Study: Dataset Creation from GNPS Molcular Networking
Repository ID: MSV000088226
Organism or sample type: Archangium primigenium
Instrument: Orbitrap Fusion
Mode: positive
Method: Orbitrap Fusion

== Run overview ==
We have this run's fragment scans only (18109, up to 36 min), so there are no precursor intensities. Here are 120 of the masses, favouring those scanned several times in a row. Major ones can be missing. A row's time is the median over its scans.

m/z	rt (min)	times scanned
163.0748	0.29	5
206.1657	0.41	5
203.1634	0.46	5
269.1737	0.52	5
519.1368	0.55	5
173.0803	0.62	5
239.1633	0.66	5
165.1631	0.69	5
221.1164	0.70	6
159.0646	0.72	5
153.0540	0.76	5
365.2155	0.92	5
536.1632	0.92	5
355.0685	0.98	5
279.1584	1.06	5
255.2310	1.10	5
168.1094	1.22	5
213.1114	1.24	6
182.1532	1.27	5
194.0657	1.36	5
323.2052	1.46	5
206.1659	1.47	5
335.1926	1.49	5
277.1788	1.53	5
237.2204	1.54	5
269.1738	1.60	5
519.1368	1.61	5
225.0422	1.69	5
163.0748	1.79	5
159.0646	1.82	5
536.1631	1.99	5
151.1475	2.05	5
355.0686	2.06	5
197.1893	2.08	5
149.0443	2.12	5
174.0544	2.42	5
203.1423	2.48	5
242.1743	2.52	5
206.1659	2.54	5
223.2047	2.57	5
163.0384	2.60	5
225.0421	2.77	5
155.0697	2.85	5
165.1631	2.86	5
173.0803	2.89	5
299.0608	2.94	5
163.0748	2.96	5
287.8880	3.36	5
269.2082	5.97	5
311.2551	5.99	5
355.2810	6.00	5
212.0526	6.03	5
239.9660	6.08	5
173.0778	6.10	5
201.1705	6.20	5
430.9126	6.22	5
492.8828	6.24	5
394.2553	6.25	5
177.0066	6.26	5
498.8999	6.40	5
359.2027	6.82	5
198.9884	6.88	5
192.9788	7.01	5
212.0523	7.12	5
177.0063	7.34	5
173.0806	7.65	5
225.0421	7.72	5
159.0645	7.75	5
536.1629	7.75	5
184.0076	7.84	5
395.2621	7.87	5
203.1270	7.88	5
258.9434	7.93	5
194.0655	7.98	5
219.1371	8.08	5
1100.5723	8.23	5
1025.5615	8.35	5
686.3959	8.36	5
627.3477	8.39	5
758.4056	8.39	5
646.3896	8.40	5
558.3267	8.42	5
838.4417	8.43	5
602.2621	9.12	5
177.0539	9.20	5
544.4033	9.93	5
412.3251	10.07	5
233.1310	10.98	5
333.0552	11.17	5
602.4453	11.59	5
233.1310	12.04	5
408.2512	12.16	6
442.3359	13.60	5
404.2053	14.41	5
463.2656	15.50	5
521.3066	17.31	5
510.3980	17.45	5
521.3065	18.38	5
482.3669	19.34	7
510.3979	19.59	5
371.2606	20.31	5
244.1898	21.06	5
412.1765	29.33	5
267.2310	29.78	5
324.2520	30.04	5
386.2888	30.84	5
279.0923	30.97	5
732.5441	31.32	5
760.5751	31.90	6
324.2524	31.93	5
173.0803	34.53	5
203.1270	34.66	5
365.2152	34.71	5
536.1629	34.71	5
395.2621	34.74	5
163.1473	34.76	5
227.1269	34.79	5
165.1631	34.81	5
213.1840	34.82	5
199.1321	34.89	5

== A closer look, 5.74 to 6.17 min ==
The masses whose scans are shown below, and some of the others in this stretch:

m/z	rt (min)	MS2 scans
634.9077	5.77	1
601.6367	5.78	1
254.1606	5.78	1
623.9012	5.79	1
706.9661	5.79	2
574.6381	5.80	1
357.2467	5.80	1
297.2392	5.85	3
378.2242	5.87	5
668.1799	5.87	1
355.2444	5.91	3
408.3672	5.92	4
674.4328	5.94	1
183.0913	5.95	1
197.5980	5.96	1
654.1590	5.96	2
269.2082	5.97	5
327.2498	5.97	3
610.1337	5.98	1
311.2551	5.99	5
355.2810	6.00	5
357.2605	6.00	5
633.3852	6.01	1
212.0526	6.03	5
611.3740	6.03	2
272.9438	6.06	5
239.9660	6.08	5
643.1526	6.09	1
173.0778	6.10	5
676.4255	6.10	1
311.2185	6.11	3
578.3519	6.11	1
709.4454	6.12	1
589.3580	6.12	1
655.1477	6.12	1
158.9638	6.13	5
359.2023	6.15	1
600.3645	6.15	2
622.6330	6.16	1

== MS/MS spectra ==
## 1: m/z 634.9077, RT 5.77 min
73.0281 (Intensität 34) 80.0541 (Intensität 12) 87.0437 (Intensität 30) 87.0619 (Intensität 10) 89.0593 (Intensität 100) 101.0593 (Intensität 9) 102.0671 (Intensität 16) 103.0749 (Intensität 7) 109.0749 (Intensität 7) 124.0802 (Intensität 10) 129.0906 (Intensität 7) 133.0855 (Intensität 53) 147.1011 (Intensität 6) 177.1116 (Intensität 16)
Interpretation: Small ions: 147.1011 C7H15O3+, 129.0906 C7H13O2+, 103.0749 C5H11O2+, 101.0593 C5H9O2+, 89.0593 C4H9O2+, 87.0437 C4H7O2+, 73.0281 C3H5O2+. Commonly read as 89.0593 (polyethylene glycol unit), though other structures fit. Formula: undetermined. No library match.

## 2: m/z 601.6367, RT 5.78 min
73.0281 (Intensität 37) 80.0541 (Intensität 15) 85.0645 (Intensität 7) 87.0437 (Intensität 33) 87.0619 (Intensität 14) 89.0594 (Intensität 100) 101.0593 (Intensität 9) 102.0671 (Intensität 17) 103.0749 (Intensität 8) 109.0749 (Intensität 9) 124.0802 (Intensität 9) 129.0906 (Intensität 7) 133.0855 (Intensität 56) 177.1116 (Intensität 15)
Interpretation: Small ions: 129.0906 C7H13O2+, 103.0749 C5H11O2+, 101.0593 C5H9O2+, 89.0594 C4H9O2+, 87.0437 C4H7O2+, 85.0645 C5H9O+, 73.0281 C3H5O2+. Commonly read as 89.0594 (polyethylene glycol unit), though other structures fit. Formula: undetermined. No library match.

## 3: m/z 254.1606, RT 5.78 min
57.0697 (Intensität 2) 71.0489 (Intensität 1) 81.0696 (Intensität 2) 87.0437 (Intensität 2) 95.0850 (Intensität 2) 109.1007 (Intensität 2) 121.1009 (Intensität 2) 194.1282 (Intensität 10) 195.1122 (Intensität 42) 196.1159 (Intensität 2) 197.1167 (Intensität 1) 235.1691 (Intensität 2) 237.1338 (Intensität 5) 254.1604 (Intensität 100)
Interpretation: Losses from the precursor: NH3 to 237.1338. Small ions: 109.1007 C8H13+, 57.0697 C4H9+. Formula: undetermined. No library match.

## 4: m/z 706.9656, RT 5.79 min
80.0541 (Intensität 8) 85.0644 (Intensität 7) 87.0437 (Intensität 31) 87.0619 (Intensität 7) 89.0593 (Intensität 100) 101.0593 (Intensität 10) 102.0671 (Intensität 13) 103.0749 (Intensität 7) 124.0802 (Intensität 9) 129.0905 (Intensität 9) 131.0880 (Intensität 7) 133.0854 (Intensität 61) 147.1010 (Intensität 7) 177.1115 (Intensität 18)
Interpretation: Small ions: 147.1010 C7H15O3+, 129.0905 C7H13O2+, 103.0749 C5H11O2+, 101.0593 C5H9O2+, 89.0593 C4H9O2+, 87.0437 C4H7O2+, 85.0644 C5H9O+. Commonly read as 89.0593 (polyethylene glycol unit), though other structures fit. Formula: undetermined. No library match.

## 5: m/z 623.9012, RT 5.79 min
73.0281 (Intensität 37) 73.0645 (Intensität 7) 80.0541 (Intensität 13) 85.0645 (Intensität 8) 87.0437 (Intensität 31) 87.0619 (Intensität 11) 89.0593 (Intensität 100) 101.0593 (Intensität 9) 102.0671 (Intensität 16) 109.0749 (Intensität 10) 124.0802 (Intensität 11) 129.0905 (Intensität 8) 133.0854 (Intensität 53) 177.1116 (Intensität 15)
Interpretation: Small ions: 129.0905 C7H13O2+, 101.0593 C5H9O2+, 89.0593 C4H9O2+, 87.0437 C4H7O2+, 85.0645 C5H9O+, 73.0645 C4H9O+, 73.0281 C3H5O2+. Commonly read as 89.0593 (polyethylene glycol unit), though other structures fit. Formula: undetermined. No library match.

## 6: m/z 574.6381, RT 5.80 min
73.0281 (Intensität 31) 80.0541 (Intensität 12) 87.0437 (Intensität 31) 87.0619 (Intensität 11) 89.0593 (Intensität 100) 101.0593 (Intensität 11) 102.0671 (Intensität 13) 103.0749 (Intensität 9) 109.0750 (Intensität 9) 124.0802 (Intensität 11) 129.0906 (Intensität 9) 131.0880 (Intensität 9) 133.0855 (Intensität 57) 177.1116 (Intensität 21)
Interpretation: Small ions: 129.0906 C7H13O2+, 103.0749 C5H11O2+, 101.0593 C5H9O2+, 89.0593 C4H9O2+, 87.0437 C4H7O2+, 73.0281 C3H5O2+. Commonly read as 89.0593 (polyethylene glycol unit), though other structures fit. Formula: undetermined. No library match.

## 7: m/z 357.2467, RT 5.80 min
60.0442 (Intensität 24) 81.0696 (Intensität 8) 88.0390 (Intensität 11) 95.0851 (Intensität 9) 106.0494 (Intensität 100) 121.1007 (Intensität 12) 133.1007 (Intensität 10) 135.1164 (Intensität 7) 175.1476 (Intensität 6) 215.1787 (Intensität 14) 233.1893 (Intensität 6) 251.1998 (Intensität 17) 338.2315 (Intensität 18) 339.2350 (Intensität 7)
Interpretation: Small ions: 135.1164 C10H15+, 121.1007 C9H13+, 106.0494 C3H8NO3+, 95.0851 C7H11+, 88.0390 C3H6NO2+, 81.0696 C6H9+, 60.0442 C2H6NO+. Formula: undetermined. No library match.

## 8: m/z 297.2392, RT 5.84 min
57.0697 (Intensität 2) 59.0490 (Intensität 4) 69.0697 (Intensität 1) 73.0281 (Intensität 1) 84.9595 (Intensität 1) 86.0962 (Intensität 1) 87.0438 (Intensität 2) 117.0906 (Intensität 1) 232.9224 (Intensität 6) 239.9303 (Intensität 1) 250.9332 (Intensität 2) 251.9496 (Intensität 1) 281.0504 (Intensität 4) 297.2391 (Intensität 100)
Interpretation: Small ions: 117.0906 C6H13O2+, 87.0438 C4H7O2+, 86.0962 C5H12N+, 73.0281 C3H5O2+, 69.0697 C5H9+, 59.0490 C3H7O+, 57.0697 C4H9+. Commonly read as 86.0962 (leucine or isoleucine immonium), though other structures fit. Formula: undetermined. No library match.

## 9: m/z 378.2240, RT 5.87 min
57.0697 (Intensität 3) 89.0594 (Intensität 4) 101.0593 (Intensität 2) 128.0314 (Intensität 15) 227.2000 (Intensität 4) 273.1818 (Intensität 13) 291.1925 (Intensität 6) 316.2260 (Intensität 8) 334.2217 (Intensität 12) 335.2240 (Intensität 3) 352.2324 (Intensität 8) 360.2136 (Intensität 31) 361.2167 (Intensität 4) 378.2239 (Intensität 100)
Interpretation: Losses from the precursor: H2O to 360.2136. Small ions: 101.0593 C5H9O2+, 89.0594 C4H9O2+, 57.0697 C4H9+. Formula: undetermined. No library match.

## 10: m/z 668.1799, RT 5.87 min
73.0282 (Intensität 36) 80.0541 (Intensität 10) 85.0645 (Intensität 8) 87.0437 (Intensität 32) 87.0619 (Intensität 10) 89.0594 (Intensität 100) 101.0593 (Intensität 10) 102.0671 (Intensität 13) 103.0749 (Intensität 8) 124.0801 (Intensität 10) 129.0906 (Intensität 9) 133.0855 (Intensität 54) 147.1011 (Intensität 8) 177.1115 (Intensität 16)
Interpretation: Level 4: C29H34NO17+.
Peaks:
m/z 73.0282 C3H5O2+
m/z 85.0645 C5H9O+
m/z 87.0437 C4H7O2+
m/z 89.0594 C4H9O2+
m/z 101.0593 C5H9O2+
m/z 103.0749 C5H11O2+
m/z 129.0906 C7H13O2+
m/z 147.1011 C7H15O3+
m/z 177.1115 C8H17O4+

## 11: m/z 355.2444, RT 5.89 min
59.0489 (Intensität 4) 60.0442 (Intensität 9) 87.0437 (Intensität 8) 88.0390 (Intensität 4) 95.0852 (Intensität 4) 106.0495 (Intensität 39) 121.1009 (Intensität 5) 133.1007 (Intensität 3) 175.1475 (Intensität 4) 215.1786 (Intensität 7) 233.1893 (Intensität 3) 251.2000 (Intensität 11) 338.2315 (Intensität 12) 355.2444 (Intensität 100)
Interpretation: Small ions: 121.1009 C9H13+, 106.0495 C3H8NO3+, 95.0852 C7H11+, 88.0390 C3H6NO2+, 87.0437 C4H7O2+, 60.0442 C2H6NO+, 59.0489 C3H7O+. Formula: undetermined. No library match.

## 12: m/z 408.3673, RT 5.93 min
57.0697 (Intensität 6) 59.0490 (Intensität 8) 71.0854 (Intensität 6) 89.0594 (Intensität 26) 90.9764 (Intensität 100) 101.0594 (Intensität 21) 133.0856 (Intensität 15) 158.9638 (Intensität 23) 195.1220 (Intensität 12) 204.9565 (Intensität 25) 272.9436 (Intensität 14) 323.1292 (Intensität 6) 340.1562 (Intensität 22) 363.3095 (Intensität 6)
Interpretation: Tentative composition C22H50NO5+. This spectrum alone may not be enough to confirm it. Much of the strong signal is not assigned to this ion.

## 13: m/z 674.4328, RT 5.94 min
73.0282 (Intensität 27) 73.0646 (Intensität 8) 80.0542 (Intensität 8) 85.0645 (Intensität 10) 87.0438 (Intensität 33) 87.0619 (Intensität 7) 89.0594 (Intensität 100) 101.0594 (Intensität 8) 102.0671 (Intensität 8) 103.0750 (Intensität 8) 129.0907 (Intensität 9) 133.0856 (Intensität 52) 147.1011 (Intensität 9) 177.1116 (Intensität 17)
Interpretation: Small ions: 147.1011 C7H15O3+, 129.0907 C7H13O2+, 103.0750 C5H11O2+, 101.0594 C5H9O2+, 89.0594 C4H9O2+, 87.0438 C4H7O2+, 85.0645 C5H9O+, 73.0646 C4H9O+, 73.0282 C3H5O2+. Commonly read as 89.0594 (polyethylene glycol unit), though other structures fit. Candidate ion formulas, none certain: C35H61N3NaO8+ 0.10. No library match.

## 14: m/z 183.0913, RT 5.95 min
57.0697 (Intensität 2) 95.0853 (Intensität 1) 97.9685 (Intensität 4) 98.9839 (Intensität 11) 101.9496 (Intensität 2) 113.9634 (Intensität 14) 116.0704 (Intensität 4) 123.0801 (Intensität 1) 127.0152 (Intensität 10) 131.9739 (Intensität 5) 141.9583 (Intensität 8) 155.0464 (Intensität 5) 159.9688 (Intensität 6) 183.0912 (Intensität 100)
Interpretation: Small ions: 95.0853 C7H11+, 57.0697 C4H9+. Formula: undetermined. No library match.

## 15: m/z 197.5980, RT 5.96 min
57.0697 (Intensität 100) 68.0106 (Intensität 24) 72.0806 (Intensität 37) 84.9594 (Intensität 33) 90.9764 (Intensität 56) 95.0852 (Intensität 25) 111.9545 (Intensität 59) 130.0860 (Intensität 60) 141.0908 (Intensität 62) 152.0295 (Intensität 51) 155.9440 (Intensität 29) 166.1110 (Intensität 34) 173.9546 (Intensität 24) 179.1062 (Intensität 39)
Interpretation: Formula: undetermined. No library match.

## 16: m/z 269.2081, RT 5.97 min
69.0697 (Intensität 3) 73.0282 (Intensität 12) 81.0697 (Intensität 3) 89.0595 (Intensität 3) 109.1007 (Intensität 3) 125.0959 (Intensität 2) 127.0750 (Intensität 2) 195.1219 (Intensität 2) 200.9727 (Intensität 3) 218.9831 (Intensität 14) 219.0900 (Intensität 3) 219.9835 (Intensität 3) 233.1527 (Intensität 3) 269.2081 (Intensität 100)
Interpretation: Small ions: 89.0595 C4H9O2+, 69.0697 C5H9+. Commonly read as 89.0595 (polyethylene glycol unit), though other structures fit. Formula: undetermined. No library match.

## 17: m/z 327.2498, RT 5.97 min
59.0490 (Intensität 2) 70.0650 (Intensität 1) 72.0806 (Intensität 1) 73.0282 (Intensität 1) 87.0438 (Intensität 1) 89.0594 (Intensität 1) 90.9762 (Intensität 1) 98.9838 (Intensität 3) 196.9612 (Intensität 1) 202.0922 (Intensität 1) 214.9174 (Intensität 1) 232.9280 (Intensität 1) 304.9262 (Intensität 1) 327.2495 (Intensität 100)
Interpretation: Small ions: 89.0594 C4H9O2+, 87.0438 C4H7O2+, 73.0282 C3H5O2+, 72.0806 C4H10N+, 70.0650 C4H8N+, 59.0490 C3H7O+. Commonly read as 89.0594 (polyethylene glycol unit), 70.0650 (proline immonium), though other structures fit. Formula: undetermined. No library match.

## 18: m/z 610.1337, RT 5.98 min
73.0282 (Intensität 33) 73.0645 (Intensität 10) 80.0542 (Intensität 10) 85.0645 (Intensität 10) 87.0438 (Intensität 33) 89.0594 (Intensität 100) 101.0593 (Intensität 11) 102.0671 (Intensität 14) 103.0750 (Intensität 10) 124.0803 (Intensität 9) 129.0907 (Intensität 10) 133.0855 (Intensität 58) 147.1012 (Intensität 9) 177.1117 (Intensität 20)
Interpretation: Small ions: 147.1012 C7H15O3+, 129.0907 C7H13O2+, 103.0750 C5H11O2+, 101.0593 C5H9O2+, 89.0594 C4H9O2+, 87.0438 C4H7O2+, 85.0645 C5H9O+, 73.0645 C4H9O+, 73.0282 C3H5O2+. Commonly read as 89.0594 (polyethylene glycol unit), though other structures fit. Candidate ion formulas, none certain: C21H28N3O18+ 0.19. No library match.

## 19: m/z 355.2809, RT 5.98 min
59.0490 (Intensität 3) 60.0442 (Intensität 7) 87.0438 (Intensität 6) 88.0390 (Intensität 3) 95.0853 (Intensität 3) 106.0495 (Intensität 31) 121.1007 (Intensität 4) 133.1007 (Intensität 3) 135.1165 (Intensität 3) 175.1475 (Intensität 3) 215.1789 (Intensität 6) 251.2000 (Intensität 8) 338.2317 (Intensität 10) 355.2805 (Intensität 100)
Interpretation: Small ions: 135.1165 C10H15+, 121.1007 C9H13+, 106.0495 C3H8NO3+, 95.0853 C7H11+, 88.0390 C3H6NO2+, 87.0438 C4H7O2+, 60.0442 C2H6NO+, 59.0490 C3H7O+. Formula: undetermined. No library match.

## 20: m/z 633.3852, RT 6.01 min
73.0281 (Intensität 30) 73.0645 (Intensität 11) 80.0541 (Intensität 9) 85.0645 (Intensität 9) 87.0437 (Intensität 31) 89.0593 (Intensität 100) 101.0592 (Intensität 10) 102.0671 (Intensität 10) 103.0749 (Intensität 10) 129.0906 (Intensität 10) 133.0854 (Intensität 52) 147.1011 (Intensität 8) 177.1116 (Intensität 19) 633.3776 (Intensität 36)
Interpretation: Small ions: 147.1011 C7H15O3+, 129.0906 C7H13O2+, 103.0749 C5H11O2+, 101.0592 C5H9O2+, 89.0593 C4H9O2+, 87.0437 C4H7O2+, 85.0645 C5H9O+, 73.0645 C4H9O+, 73.0281 C3H5O2+. Commonly read as 89.0593 (polyethylene glycol unit), though other structures fit. Candidate ion formulas, none certain: C33H53N4O8+ 0.15. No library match.

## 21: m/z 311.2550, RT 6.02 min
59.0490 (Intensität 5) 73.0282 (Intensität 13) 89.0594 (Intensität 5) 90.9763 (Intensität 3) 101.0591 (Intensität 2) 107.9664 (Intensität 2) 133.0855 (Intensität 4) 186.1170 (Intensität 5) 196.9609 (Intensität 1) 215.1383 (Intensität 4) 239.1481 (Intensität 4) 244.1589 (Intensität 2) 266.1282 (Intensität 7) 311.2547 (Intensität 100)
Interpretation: Small ions: 101.0591 C5H9O2+, 89.0594 C4H9O2+, 73.0282 C3H5O2+, 59.0490 C3H7O+. Commonly read as 89.0594 (polyethylene glycol unit), though other structures fit. Formula: undetermined. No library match.

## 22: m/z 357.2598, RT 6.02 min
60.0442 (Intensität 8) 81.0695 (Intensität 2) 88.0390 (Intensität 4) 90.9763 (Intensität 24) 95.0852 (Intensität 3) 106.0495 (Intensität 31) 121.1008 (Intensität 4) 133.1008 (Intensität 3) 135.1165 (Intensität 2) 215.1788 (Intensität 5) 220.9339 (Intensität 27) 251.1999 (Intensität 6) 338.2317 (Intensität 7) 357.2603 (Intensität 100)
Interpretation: Tentative composition C18H38NaO5+. Another ion of the same compound would help confirm this.

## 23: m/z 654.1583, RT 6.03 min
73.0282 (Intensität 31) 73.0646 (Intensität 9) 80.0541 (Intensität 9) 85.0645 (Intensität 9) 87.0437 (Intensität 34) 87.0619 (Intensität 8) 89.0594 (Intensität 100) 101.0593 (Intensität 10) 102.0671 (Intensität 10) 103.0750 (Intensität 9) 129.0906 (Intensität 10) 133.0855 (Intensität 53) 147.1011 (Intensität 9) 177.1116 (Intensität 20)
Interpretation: Candidate ion formulas, none certain: C35H28NO12+ 0.52. Assuming C35H28NO12+: peaks explained: 129.0906 C7H13O2+, 103.0750 C5H11O2+, 101.0593 C5H9O2+, 89.0594 C4H9O2+, 87.0437 C4H7O2+, 85.0645 C5H9O+, 73.0646 C4H9O+, 73.0282 C3H5O2+. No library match.

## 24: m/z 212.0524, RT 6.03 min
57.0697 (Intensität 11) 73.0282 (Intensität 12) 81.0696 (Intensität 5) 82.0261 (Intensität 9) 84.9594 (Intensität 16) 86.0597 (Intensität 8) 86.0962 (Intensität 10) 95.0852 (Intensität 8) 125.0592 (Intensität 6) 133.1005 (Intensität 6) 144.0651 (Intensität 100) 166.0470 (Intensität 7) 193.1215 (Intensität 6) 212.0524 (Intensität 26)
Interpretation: Ion C7H11NNaO5+, likely [M+Na]+ of C7H11NO5; structure open. Confidence 0.76.
Peaks:
m/z 57.0697 C4H9+ (C3H2NNaO5 lost)
m/z 73.0282 C3H5O2+ (C4H6NNaO3 lost)
m/z 81.0696 C6H9+ (CH2NNaO5 lost)
m/z 82.0261 C2H5NNaO+ (C5H6O4 lost)
m/z 86.0597 C4H8NO+ (C3H3NaO4 lost)
m/z 125.0592 C7H9O2+ (H2NNaO3 lost)
m/z 144.0651 C6H10NO3+ (CHNaO2 lost)
m/z 166.0470 C6H9NNaO3+ (CH2O2 lost)
m/z 212.0524 C7H11NNaO5+ precursor

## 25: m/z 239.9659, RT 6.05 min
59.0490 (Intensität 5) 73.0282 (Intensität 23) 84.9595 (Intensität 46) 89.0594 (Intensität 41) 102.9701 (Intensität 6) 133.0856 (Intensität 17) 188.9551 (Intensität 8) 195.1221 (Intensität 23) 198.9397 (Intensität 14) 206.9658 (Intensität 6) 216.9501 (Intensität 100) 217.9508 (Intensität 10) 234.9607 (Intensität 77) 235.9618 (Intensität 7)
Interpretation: Reads as calcium adduct ion (CaC3H6NO9+). Confidence 0.56.

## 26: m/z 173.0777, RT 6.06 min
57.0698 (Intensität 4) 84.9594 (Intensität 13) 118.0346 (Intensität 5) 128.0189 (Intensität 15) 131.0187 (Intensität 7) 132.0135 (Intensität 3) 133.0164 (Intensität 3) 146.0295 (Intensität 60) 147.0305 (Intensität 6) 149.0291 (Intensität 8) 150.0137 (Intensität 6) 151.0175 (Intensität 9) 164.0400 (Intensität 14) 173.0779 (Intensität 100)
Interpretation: Tentative composition C6H14NaO4+. Another ion of the same compound would help confirm this.

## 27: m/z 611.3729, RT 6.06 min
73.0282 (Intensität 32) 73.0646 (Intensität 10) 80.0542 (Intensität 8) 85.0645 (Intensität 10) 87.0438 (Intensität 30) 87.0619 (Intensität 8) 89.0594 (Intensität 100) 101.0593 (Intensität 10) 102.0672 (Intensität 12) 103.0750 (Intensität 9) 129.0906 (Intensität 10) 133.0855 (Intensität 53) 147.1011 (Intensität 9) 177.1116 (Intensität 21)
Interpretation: Candidate ion formulas, none certain: C28H55N2O12+ 0.71. If right, neutral C28H51NO12, [M+NH4]+. Assuming C28H55N2O12+: assigned product ions: 177.1116 C8H17O4+, 147.1011 C7H15O3+, 129.0906 C7H13O2+, 103.0750 C5H11O2+, 101.0593 C5H9O2+, 89.0594 C4H9O2+, 87.0438 C4H7O2+, 85.0645 C5H9O+, 73.0646 C4H9O+, 73.0282 C3H5O2+. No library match.

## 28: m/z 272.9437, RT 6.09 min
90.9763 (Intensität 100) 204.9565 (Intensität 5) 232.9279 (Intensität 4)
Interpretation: Likely inorganic or metal-containing ion. Confidence 0.80.

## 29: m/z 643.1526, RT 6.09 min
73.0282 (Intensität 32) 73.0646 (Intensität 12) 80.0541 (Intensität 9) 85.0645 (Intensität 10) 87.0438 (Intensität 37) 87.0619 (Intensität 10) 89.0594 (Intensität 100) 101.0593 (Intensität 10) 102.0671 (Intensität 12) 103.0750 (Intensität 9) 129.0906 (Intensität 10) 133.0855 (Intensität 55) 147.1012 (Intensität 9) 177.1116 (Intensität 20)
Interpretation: Small ions: 147.1012 C7H15O3+, 129.0906 C7H13O2+, 103.0750 C5H11O2+, 101.0593 C5H9O2+, 89.0594 C4H9O2+, 87.0438 C4H7O2+, 85.0645 C5H9O+, 73.0646 C4H9O+, 73.0282 C3H5O2+. Commonly read as 89.0594 (polyethylene glycol unit), though other structures fit. Candidate ion formulas, none certain: C20H35O23+ 0.12. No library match.

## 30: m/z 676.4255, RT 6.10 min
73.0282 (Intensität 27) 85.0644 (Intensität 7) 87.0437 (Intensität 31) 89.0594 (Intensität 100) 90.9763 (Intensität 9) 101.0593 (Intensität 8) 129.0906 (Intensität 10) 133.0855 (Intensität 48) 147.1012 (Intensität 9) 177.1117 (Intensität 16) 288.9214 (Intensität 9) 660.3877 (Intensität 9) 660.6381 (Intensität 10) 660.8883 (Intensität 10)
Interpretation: Small ions: 147.1012 C7H15O3+, 129.0906 C7H13O2+, 101.0593 C5H9O2+, 89.0594 C4H9O2+, 87.0437 C4H7O2+, 85.0644 C5H9O+, 73.0282 C3H5O2+. Commonly read as 89.0594 (polyethylene glycol unit), though other structures fit. Candidate ion formulas, none certain: C34H62NO12+ 0.08. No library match.

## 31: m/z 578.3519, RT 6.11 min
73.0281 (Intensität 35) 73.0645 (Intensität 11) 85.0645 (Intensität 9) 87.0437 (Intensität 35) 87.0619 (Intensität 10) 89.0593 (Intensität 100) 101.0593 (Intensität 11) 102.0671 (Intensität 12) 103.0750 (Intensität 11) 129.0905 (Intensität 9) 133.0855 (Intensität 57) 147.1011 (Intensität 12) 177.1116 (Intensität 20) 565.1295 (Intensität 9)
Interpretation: Candidate ion formulas, none certain: C28H52NO11+ 0.82. If right, neutral C28H48O11, [M+NH4]+. Assuming C28H52NO11+: assigned ions: 177.1116 C8H17O4+, 147.1011 C7H15O3+, 129.0905 C7H13O2+, 103.0750 C5H11O2+, 101.0593 C5H9O2+, 89.0593 C4H9O2+, 87.0437 C4H7O2+, 85.0645 C5H9O+, 73.0645 C4H9O+, 73.0281 C3H5O2+. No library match.

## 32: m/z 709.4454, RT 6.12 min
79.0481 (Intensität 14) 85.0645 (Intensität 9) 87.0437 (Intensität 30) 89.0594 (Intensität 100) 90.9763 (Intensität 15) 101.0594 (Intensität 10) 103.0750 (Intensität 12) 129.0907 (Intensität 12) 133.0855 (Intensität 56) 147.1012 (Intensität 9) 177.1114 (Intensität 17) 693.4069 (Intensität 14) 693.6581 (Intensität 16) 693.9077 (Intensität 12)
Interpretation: Small ions: 147.1012 C7H15O3+, 129.0907 C7H13O2+, 103.0750 C5H11O2+, 101.0594 C5H9O2+, 89.0594 C4H9O2+, 87.0437 C4H7O2+, 85.0645 C5H9O+. Commonly read as 89.0594 (polyethylene glycol unit), though other structures fit. Formula: undetermined. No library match.

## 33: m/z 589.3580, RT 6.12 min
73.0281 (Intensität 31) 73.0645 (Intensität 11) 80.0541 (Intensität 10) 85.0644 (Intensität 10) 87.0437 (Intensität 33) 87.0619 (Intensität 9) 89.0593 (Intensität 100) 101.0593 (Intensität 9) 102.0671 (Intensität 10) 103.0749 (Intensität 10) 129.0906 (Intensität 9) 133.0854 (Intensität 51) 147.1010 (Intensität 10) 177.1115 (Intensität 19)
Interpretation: Small ions: 147.1010 C7H15O3+, 129.0906 C7H13O2+, 103.0749 C5H11O2+, 101.0593 C5H9O2+, 89.0593 C4H9O2+, 87.0437 C4H7O2+, 85.0644 C5H9O+, 73.0645 C4H9O+, 73.0281 C3H5O2+. Commonly read as 89.0593 (polyethylene glycol unit), though other structures fit. Candidate ion formulas, none certain: C31H49N4O7+ 0.30. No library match.

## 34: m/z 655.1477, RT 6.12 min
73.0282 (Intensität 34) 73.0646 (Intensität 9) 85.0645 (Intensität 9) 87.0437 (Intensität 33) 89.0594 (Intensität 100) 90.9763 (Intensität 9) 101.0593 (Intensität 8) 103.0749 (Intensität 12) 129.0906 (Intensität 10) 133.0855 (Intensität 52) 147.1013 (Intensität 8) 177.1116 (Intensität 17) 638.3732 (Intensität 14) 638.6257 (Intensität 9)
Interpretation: Formula only (level 4): C28H30O18, [M+H]+.
Peaks:
m/z 73.0282 C3H5O2+
m/z 73.0646 C4H9O+
m/z 85.0645 C5H9O+
m/z 87.0437 C4H7O2+
m/z 89.0594 C4H9O2+
m/z 101.0593 C5H9O2+
m/z 103.0749 C5H11O2+
m/z 129.0906 C7H13O2+
m/z 147.1013 C7H15O3+
m/z 177.1116 C8H17O4+

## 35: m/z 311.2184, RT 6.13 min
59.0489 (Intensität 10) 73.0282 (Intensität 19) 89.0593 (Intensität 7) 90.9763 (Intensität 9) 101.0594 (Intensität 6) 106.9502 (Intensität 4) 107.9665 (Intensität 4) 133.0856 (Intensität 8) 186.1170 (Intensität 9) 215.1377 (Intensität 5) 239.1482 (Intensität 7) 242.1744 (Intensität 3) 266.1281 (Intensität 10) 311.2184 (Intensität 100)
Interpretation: Small ions: 101.0594 C5H9O2+, 89.0593 C4H9O2+, 73.0282 C3H5O2+, 59.0489 C3H7O+. Commonly read as 89.0593 (polyethylene glycol unit), though other structures fit. Formula: undetermined. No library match.

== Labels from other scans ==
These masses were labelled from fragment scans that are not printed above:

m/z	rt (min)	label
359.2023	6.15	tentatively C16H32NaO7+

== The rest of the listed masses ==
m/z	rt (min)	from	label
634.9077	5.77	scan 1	unknown
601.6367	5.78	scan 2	unknown
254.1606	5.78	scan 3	unknown
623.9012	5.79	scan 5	unknown
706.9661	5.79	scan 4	unknown
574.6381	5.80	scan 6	unknown
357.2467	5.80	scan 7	unknown
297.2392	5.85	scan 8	unknown
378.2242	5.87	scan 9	unknown
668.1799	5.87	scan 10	C29H34NO17+
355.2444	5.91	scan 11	unknown
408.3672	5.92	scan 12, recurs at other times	tentatively C22H50NO5+ (the spectrum may be mixed) (perhaps background, or a peak's tail)
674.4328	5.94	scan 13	unknown
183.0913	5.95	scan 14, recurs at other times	unknown (perhaps background, or a peak's tail)
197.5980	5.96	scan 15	unknown
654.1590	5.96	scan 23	unknown
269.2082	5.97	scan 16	unknown
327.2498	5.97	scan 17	unknown
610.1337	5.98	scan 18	unknown
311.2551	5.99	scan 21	unknown
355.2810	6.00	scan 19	unknown
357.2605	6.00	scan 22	tentatively C18H38NaO5+
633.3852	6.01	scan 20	unknown
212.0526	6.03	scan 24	probably C7H11NO5 [M+Na]+
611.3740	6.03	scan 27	unknown
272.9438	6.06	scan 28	probably an inorganic or metal-containing ion
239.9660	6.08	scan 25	probably a calcium adduct ion
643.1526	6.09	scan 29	unknown
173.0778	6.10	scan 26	tentatively C6H14NaO4+
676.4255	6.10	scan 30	unknown
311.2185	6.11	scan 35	unknown
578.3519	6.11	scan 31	unknown
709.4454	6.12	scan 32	unknown
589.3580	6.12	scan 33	unknown
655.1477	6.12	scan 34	probably C28H30O18 [M+H]+
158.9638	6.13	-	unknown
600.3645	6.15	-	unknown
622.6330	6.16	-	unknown